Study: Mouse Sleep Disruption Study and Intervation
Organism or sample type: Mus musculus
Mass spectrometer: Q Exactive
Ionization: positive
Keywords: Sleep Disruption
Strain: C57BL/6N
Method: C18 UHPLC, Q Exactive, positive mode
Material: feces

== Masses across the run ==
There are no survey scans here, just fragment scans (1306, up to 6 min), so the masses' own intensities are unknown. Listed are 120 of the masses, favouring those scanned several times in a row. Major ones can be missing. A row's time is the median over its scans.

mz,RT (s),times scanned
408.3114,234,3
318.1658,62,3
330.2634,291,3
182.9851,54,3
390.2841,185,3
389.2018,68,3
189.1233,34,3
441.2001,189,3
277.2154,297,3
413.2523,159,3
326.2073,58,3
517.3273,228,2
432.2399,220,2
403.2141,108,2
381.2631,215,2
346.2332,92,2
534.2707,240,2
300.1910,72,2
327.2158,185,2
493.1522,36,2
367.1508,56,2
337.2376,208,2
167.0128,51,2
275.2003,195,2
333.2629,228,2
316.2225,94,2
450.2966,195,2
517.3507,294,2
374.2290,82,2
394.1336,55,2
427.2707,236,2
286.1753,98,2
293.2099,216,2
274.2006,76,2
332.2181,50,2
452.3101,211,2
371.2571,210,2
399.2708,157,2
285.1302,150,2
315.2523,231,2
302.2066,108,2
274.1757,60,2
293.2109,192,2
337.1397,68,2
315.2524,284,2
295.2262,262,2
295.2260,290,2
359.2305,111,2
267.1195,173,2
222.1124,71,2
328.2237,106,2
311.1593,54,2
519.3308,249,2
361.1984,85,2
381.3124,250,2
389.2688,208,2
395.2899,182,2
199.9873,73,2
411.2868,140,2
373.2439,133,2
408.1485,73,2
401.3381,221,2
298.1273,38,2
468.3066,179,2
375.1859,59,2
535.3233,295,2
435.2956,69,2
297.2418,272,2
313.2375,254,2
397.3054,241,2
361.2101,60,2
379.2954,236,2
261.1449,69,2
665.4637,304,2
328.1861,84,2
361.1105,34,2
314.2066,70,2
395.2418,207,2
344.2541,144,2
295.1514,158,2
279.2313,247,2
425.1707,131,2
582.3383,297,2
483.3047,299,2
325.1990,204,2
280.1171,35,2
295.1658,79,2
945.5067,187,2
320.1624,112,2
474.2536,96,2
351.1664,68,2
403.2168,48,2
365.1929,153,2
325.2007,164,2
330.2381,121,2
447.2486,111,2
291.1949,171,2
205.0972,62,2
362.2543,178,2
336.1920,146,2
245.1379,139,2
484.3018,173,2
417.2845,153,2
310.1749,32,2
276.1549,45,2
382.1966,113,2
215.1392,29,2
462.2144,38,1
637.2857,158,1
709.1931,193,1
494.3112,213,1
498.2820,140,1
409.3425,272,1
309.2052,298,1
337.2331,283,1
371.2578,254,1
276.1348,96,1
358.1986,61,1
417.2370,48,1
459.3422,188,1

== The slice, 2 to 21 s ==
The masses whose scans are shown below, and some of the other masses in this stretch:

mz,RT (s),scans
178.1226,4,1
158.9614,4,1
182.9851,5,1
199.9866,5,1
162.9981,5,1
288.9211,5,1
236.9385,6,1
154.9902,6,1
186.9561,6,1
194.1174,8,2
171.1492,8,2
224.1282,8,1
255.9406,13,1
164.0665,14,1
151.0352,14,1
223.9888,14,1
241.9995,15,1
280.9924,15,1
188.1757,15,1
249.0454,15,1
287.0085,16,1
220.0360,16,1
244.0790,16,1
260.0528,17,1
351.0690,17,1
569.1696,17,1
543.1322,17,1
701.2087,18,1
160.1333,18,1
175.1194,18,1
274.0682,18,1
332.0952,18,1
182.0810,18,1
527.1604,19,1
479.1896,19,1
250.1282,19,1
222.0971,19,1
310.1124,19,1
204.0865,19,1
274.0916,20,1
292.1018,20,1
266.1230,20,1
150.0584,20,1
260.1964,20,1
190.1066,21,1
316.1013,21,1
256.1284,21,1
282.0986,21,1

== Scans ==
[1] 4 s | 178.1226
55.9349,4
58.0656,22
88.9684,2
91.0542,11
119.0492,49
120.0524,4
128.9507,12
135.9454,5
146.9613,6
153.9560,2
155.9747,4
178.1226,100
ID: Likely trimethyl(phenacyl)azanium, C[N+](C)(C)CC(=O)c1ccccc1 (C11H16NO, [M]+).
Possible structures for C11H16NO [M]+ (probability): trimethyl(phenacyl)azanium, C[N+](C)(C)CC(=O)c1ccccc1: 0.76; something else: 0.24
Peak formulas, by exact mass: 58.0656: C3H8N+ dimethyliminium; 91.0542: C7H7+; 119.0492: C8H7O+ from *CC(=O)c1ccccc1; 178.1226: C11H16NO+ (precursor)

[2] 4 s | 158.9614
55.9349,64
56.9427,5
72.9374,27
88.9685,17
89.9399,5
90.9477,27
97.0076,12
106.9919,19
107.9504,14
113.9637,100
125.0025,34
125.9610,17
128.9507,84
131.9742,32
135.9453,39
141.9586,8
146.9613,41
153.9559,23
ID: Reads as salt cluster ion.

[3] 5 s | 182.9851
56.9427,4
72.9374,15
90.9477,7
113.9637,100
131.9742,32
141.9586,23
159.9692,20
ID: Reads as inorganic or metal-containing ion.

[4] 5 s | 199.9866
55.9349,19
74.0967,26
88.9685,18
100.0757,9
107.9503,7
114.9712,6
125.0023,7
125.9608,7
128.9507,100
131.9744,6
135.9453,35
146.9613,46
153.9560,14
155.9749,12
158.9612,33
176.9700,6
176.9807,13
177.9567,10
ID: Reads as inorganic or metal-containing ion.

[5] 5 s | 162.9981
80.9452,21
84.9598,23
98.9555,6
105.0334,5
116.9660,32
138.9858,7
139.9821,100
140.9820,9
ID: Reads as inorganic or metal-containing ion.

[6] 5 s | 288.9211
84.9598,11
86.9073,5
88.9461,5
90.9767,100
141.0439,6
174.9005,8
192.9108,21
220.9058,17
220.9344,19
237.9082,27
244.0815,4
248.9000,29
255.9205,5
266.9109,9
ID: Reads as inorganic or metal-containing ion.

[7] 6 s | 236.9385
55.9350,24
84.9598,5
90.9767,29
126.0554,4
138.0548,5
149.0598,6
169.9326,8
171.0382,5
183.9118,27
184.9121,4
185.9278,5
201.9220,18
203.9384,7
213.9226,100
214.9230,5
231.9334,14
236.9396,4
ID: Reads as inorganic or metal-containing ion.

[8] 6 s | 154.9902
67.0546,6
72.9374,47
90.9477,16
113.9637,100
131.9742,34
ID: Reads as inorganic or metal-containing ion.

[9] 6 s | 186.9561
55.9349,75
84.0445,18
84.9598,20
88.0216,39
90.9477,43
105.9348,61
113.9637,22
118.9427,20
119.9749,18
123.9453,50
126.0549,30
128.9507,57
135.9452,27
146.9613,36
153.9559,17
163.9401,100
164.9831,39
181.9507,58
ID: Reads as inorganic or metal-containing ion.

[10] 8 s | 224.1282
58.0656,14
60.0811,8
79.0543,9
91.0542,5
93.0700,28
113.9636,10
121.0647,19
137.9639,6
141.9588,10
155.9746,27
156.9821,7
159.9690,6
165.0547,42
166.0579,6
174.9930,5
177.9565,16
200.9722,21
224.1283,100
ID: Ion formula C12H18NO3+; adduct and structure open.
Peak formulas, by exact mass: 58.0656: C3H8N+; 60.0811: C3H10N+; 79.0543: C6H7+; 91.0542: C7H7+; 93.0700: C7H9+; 121.0647: C8H9O+; 165.0547: C9H9O3+; 224.1283: C12H18NO3+ (precursor)

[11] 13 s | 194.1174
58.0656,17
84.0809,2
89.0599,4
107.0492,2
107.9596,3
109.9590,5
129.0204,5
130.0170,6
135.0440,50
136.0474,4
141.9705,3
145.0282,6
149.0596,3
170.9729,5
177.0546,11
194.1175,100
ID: Ion C11H16NO2+, likely [M+H]+ of C11H15NO2; structure open. This scan alone may not settle the call.
Peak formulas, by exact mass: 58.0656: C3H8N+; 84.0809: C5H10N+; 107.0492: C7H7O+; 135.0440: C8H7O2+; 149.0596: C9H9O2+; 194.1175: C11H16NO2+ (precursor)

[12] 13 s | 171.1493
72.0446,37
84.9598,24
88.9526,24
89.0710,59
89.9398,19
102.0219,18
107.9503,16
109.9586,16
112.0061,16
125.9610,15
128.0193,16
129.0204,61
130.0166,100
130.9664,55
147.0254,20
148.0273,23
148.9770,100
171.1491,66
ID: Ion formula C9H19N2O+; adduct and structure open. This scan alone may not settle the call. Much of the strong signal is not assigned to this ion.

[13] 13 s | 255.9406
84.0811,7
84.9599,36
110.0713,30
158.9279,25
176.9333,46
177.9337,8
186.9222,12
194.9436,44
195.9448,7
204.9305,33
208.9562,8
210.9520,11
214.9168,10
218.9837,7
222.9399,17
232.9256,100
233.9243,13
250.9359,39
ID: Reads as inorganic or metal-containing ion.

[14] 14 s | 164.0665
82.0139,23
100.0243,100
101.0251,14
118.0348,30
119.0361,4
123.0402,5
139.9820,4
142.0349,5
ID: Reads as magnesium adduct ion (MgC6H10N3O+).

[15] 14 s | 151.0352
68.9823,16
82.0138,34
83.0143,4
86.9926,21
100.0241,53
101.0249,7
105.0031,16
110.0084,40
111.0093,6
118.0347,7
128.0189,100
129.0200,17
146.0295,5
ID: Reads as magnesium adduct ion (MgC5H7N2O2+).

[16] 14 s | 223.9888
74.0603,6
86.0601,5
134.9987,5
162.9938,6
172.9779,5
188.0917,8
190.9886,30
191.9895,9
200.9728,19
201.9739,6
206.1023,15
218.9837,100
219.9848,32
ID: Reads as metal adduct ion.

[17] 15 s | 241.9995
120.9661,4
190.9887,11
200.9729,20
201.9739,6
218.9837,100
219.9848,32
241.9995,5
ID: Reads as inorganic or metal-containing ion.

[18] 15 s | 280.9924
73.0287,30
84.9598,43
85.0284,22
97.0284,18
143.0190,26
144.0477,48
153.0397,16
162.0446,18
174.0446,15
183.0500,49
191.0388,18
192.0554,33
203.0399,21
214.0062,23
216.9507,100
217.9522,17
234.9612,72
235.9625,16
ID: Reads as inorganic or metal-containing ion. This scan alone may not settle the call.

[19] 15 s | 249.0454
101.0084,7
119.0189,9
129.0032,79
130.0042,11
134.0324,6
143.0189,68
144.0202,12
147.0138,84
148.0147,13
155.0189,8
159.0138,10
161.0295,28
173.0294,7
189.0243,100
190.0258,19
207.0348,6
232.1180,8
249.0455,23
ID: Losses from the precursor: C2H4O2 to 189.0243.

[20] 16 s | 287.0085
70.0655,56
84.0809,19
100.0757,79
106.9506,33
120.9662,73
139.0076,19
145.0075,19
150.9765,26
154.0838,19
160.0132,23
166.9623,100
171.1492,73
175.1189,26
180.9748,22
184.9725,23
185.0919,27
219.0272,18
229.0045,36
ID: By mass alone: 84.0809 C5H10N+, 70.0655 C4H8N+.

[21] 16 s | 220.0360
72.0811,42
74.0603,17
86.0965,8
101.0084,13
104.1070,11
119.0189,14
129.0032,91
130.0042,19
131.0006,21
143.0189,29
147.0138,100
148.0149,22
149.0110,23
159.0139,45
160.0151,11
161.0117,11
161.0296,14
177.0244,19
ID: By mass alone: 74.0603 C3H8NO+, 72.0811 C4H10N+.

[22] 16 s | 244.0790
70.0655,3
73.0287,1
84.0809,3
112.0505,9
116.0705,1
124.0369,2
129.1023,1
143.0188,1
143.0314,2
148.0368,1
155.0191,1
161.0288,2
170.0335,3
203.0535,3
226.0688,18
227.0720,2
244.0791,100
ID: [M+Na]+ of C8H15NO6; a weak lead is N-acetylglucosamine, CC(=O)NC1C(O)OC(CO)C(O)C1O or something close to it. Class: Organooxygen compounds.
Possible structures for C8H15NO6 [M+Na]+ (probability): N-acetylglucosamine, CC(=O)NC1C(O)OC(CO)C(O)C1O: 0.36; N-Acetyl-D-Mannosamine, CC(=O)NC(C=O)C(O)C(O)C(O)CO: 0.12; something else: 0.52
Peak formulas, by exact mass: 70.0655: C4H8N+; 73.0287: C3H5O2+; 84.0809: C5H10N+; 116.0705: C5H10NO2+; 124.0369: C4H7NNaO2+; 143.0314: C4H8NaO4+; 203.0535: C6H12NaO6+; 226.0688: C8H13NNaO5+; 244.0791: C8H15NNaO6+ (precursor)

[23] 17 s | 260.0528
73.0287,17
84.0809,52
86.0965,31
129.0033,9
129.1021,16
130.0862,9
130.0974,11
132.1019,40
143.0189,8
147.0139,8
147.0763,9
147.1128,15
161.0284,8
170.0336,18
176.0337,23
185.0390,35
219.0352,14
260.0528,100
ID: Elutes with scan 22, and together they fit one molecule, C8H15NO6, as [M+Na]+ there and [M+K]+ here. From this scan alone: By mass alone: 73.0287 C3H5O2+.

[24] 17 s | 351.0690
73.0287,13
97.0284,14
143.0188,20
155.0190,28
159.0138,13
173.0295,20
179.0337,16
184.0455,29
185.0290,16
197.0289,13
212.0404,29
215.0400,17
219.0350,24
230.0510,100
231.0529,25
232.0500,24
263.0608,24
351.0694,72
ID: By mass alone: 73.0287 C3H5O2+.

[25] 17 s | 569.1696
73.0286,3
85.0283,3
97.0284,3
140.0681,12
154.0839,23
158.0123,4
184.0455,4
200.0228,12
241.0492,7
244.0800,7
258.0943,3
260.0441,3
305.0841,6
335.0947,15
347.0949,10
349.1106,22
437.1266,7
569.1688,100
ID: Ion C20H34NaO17+, likely [M+Na]+ of C20H34O17; structure open. This scan alone may not settle the call.
Possible structures for C20H34O17 [M+Na]+ (probability): arabinotetraose, OCC1OC(OCC2OC(OCC3OC(OCC4OC(O)C(O)C4O)C(O)C3O)C(O)C2O)C(O)C1O: 0.12; beta-Araf-(1->2)-Araf-(1->5)-Araf-(1->5)-Araf, OCC1OC(OC2C(OCC3OC(OCC4OC(O)C(O)C4O)C(O)C3O)OC(CO)C2O)C(O)C1O: 0.03; something else: 0.85
Peak formulas, by exact mass: 73.0286: C3H5O2+; 85.0283: C4H5O2+; 97.0284: C5H5O2+; 241.0492: C14H9O4+; 305.0841: C10H18NaO9+; 335.0947: C11H20NaO10+; 347.0949: C12H20NaO10+; 437.1266: C15H26NaO13+; 569.1688: C20H34NaO17+ (precursor)

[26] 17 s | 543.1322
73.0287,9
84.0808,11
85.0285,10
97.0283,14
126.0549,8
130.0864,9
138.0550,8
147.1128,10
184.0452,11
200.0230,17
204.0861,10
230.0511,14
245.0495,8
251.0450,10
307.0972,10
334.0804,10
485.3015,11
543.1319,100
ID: By mass alone: 147.1128 C6H15N2O2+, 85.0285 C4H5O2+, 84.0808 C5H10N+, 73.0287 C3H5O2+. Tentative formulas, best first: C17H28N4O14P+ 0.11.

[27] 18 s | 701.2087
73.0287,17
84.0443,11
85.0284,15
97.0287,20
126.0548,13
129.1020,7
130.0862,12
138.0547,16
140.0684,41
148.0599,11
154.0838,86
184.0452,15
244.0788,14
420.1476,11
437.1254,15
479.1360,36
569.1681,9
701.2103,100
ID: Best ion formula, uncertain: C25H42NaO21+.

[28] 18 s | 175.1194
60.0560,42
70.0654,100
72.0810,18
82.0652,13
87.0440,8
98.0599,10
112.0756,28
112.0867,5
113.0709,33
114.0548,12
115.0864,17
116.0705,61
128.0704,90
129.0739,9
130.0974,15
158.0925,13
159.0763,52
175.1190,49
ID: Likely Arginine, NC(N)=NCCCC(N)C(=O)O (C6H14N4O2, [M+H]+). Class: Carboxylic acids and derivatives.
Possible structures for C6H14N4O2 [M+H]+ (probability): Arginine, NC(N)=NCCCC(N)C(=O)O: 0.89; something else: 0.11
Peak formulas, by exact mass: 70.0654: C4H8N+; 72.0810: C4H10N+; 82.0652: C5H8N+; 87.0440: C4H7O2+; 98.0599: C5H8NO+; 112.0867: C5H10N3+; 113.0709: C5H9N2O+; 114.0548: C5H8NO2+; 115.0864: C5H11N2O+; 116.0705: C5H10NO2+ from *CCCC(N)C(=O)O; 130.0974: C5H12N3O+; 158.0925: C6H12N3O2+; 175.1190: C6H15N4O2+ (precursor)

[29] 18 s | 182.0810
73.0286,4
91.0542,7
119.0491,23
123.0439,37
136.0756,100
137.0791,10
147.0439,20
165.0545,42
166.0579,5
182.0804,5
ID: Level 2: Tyrosine | C9H11NO3 | [M+H]+ | NC(Cc1ccc(O)cc1)C(=O)O. Belongs to Organic acids and derivatives / Carboxylic acids and derivatives.
Peak formulas, by exact mass: 91.0542: C7H7+; 119.0491: C8H7O+; 123.0439: C7H7O2+; 136.0756: C8H10NO+; 147.0439: C9H7O2+; 165.0545: C9H9O3+; 182.0804: C9H12NO3+ (precursor)

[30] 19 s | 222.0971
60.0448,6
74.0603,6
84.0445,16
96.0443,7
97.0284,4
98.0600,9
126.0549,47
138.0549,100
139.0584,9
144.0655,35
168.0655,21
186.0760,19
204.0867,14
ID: Appears at about the same time as scan 22, and together they fit one molecule, C8H15NO6, as [M+Na]+ there and [M+H]+ here. N-acetylglucosamine, C8H15NO6, [M+H]+, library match (level 2). SMILES CC(=O)NC1C(O)OC(CO)C(O)C1O The isomer N-Acetyl-D-Mannosamine (CC(O)=NC(C=O)C(O)C(O)C(O)CO) fits about as well. Belongs to Organic oxygen compounds > Organooxygen compounds.
Peak formulas, by exact mass: 60.0448: C2H6NO+; 84.0445: C4H6NO+; 96.0443: C5H6NO+; 97.0284: C5H5O2+; 98.0600: C5H8NO+; 126.0549: C6H8NO2+; 138.0549: C7H8NO2+; 144.0655: C6H10NO3+; 168.0655: C8H10NO3+; 186.0760: C8H12NO4+; 204.0867: C8H14NO5+

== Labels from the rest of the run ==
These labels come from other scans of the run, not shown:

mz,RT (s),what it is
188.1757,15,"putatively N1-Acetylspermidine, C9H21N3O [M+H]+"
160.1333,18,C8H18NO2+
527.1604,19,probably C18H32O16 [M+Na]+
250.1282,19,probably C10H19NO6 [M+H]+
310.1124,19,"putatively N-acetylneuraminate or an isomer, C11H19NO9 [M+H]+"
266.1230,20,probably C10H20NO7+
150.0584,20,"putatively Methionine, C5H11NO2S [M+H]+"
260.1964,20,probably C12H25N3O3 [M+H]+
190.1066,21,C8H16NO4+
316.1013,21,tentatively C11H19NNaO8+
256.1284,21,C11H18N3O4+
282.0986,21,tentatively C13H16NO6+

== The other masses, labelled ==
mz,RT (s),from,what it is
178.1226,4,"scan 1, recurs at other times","likely trimethyl(phenacyl)azanium, C11H16NO [M]+ (perhaps background, or a peak's tail)"
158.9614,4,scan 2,probably a salt cluster ion
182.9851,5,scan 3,probably an inorganic or metal-containing ion
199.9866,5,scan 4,probably an inorganic or metal-containing ion
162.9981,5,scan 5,probably an inorganic or metal-containing ion
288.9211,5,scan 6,probably an inorganic or metal-containing ion
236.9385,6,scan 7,probably an inorganic or metal-containing ion
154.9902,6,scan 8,probably an inorganic or metal-containing ion
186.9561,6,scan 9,probably an inorganic or metal-containing ion
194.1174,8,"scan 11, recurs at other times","probably C11H15NO2 [M+H]+ (perhaps background, or a peak's tail)"
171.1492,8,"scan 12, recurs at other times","probably C9H19N2O+ (the spectrum may be mixed) (perhaps background, or a peak's tail)"
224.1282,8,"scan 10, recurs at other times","C12H18NO3+ (perhaps background, or a peak's tail)"
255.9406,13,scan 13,probably an inorganic or metal-containing ion
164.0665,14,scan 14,probably a magnesium adduct ion
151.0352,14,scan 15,probably a magnesium adduct ion
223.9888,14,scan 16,probably a metal adduct ion
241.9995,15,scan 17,probably an inorganic or metal-containing ion
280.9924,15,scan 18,probably an inorganic or metal-containing ion
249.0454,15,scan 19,unlabelled
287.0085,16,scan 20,unlabelled
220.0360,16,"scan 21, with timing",probably [M+K]+ of the molecule that gives 182.0810 (putatively Tyrosine)
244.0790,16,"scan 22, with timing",probably [M+Na]+ of the molecule that gives 222.0971 (putatively N-acetylglucosamine or an isomer)
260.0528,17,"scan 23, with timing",probably [M+K]+ of the molecule that gives 222.0971 (putatively N-acetylglucosamine or an isomer)
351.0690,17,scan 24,unlabelled
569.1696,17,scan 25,probably C20H34O17 [M+Na]+
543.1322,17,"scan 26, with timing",probably [M+K]+ of the molecule that gives 527.1604 (C18H32O16)
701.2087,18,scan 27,tentatively C25H42NaO21+
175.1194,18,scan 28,"likely Arginine, C6H14N4O2 [M+H]+"
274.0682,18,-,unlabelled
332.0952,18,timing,probably [M+Na]+ of the molecule that gives 310.1124 (putatively N-acetylneuraminate or an isomer)
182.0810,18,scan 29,"putatively Tyrosine, C9H11NO3 [M+H]+"
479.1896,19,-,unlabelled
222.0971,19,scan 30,"putatively N-acetylglucosamine or an isomer, C8H15NO6 [M+H]+"
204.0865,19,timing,probably [M+H-H2O]+ of the molecule that gives 222.0971 (putatively N-acetylglucosamine or an isomer)
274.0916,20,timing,probably [M+H-2H2O]+ of the molecule that gives 310.1124 (putatively N-acetylneuraminate or an isomer)
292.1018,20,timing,probably [M+H-H2O]+ of the molecule that gives 310.1124 (putatively N-acetylneuraminate or an isomer)

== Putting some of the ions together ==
- At 18 s, 2 masses probably come from one molecule, putatively Tyrosine (C9H11NO3): 182.0810 [M+H]+ and 220.0360 [M+K]+.
- At 19 s, 2 masses probably come from one molecule, C18H32O16: 527.1604 [M+Na]+ and 543.1322 [M+K]+.
- At 19 s, 4 masses probably come from one molecule, putatively N-acetylglucosamine or an isomer (C8H15NO6): 222.0971 [M+H]+, 244.0790 [M+Na]+, 260.0528 [M+K]+ and 204.0865 [M+H-H2O]+.
- At 19 s, 4 masses probably come from one molecule, putatively N-acetylneuraminate or an isomer (C11H19NO9): 310.1124 [M+H]+, 332.0952 [M+Na]+, 292.1018 [M+H-H2O]+ and 274.0916 [M+H-2H2O]+.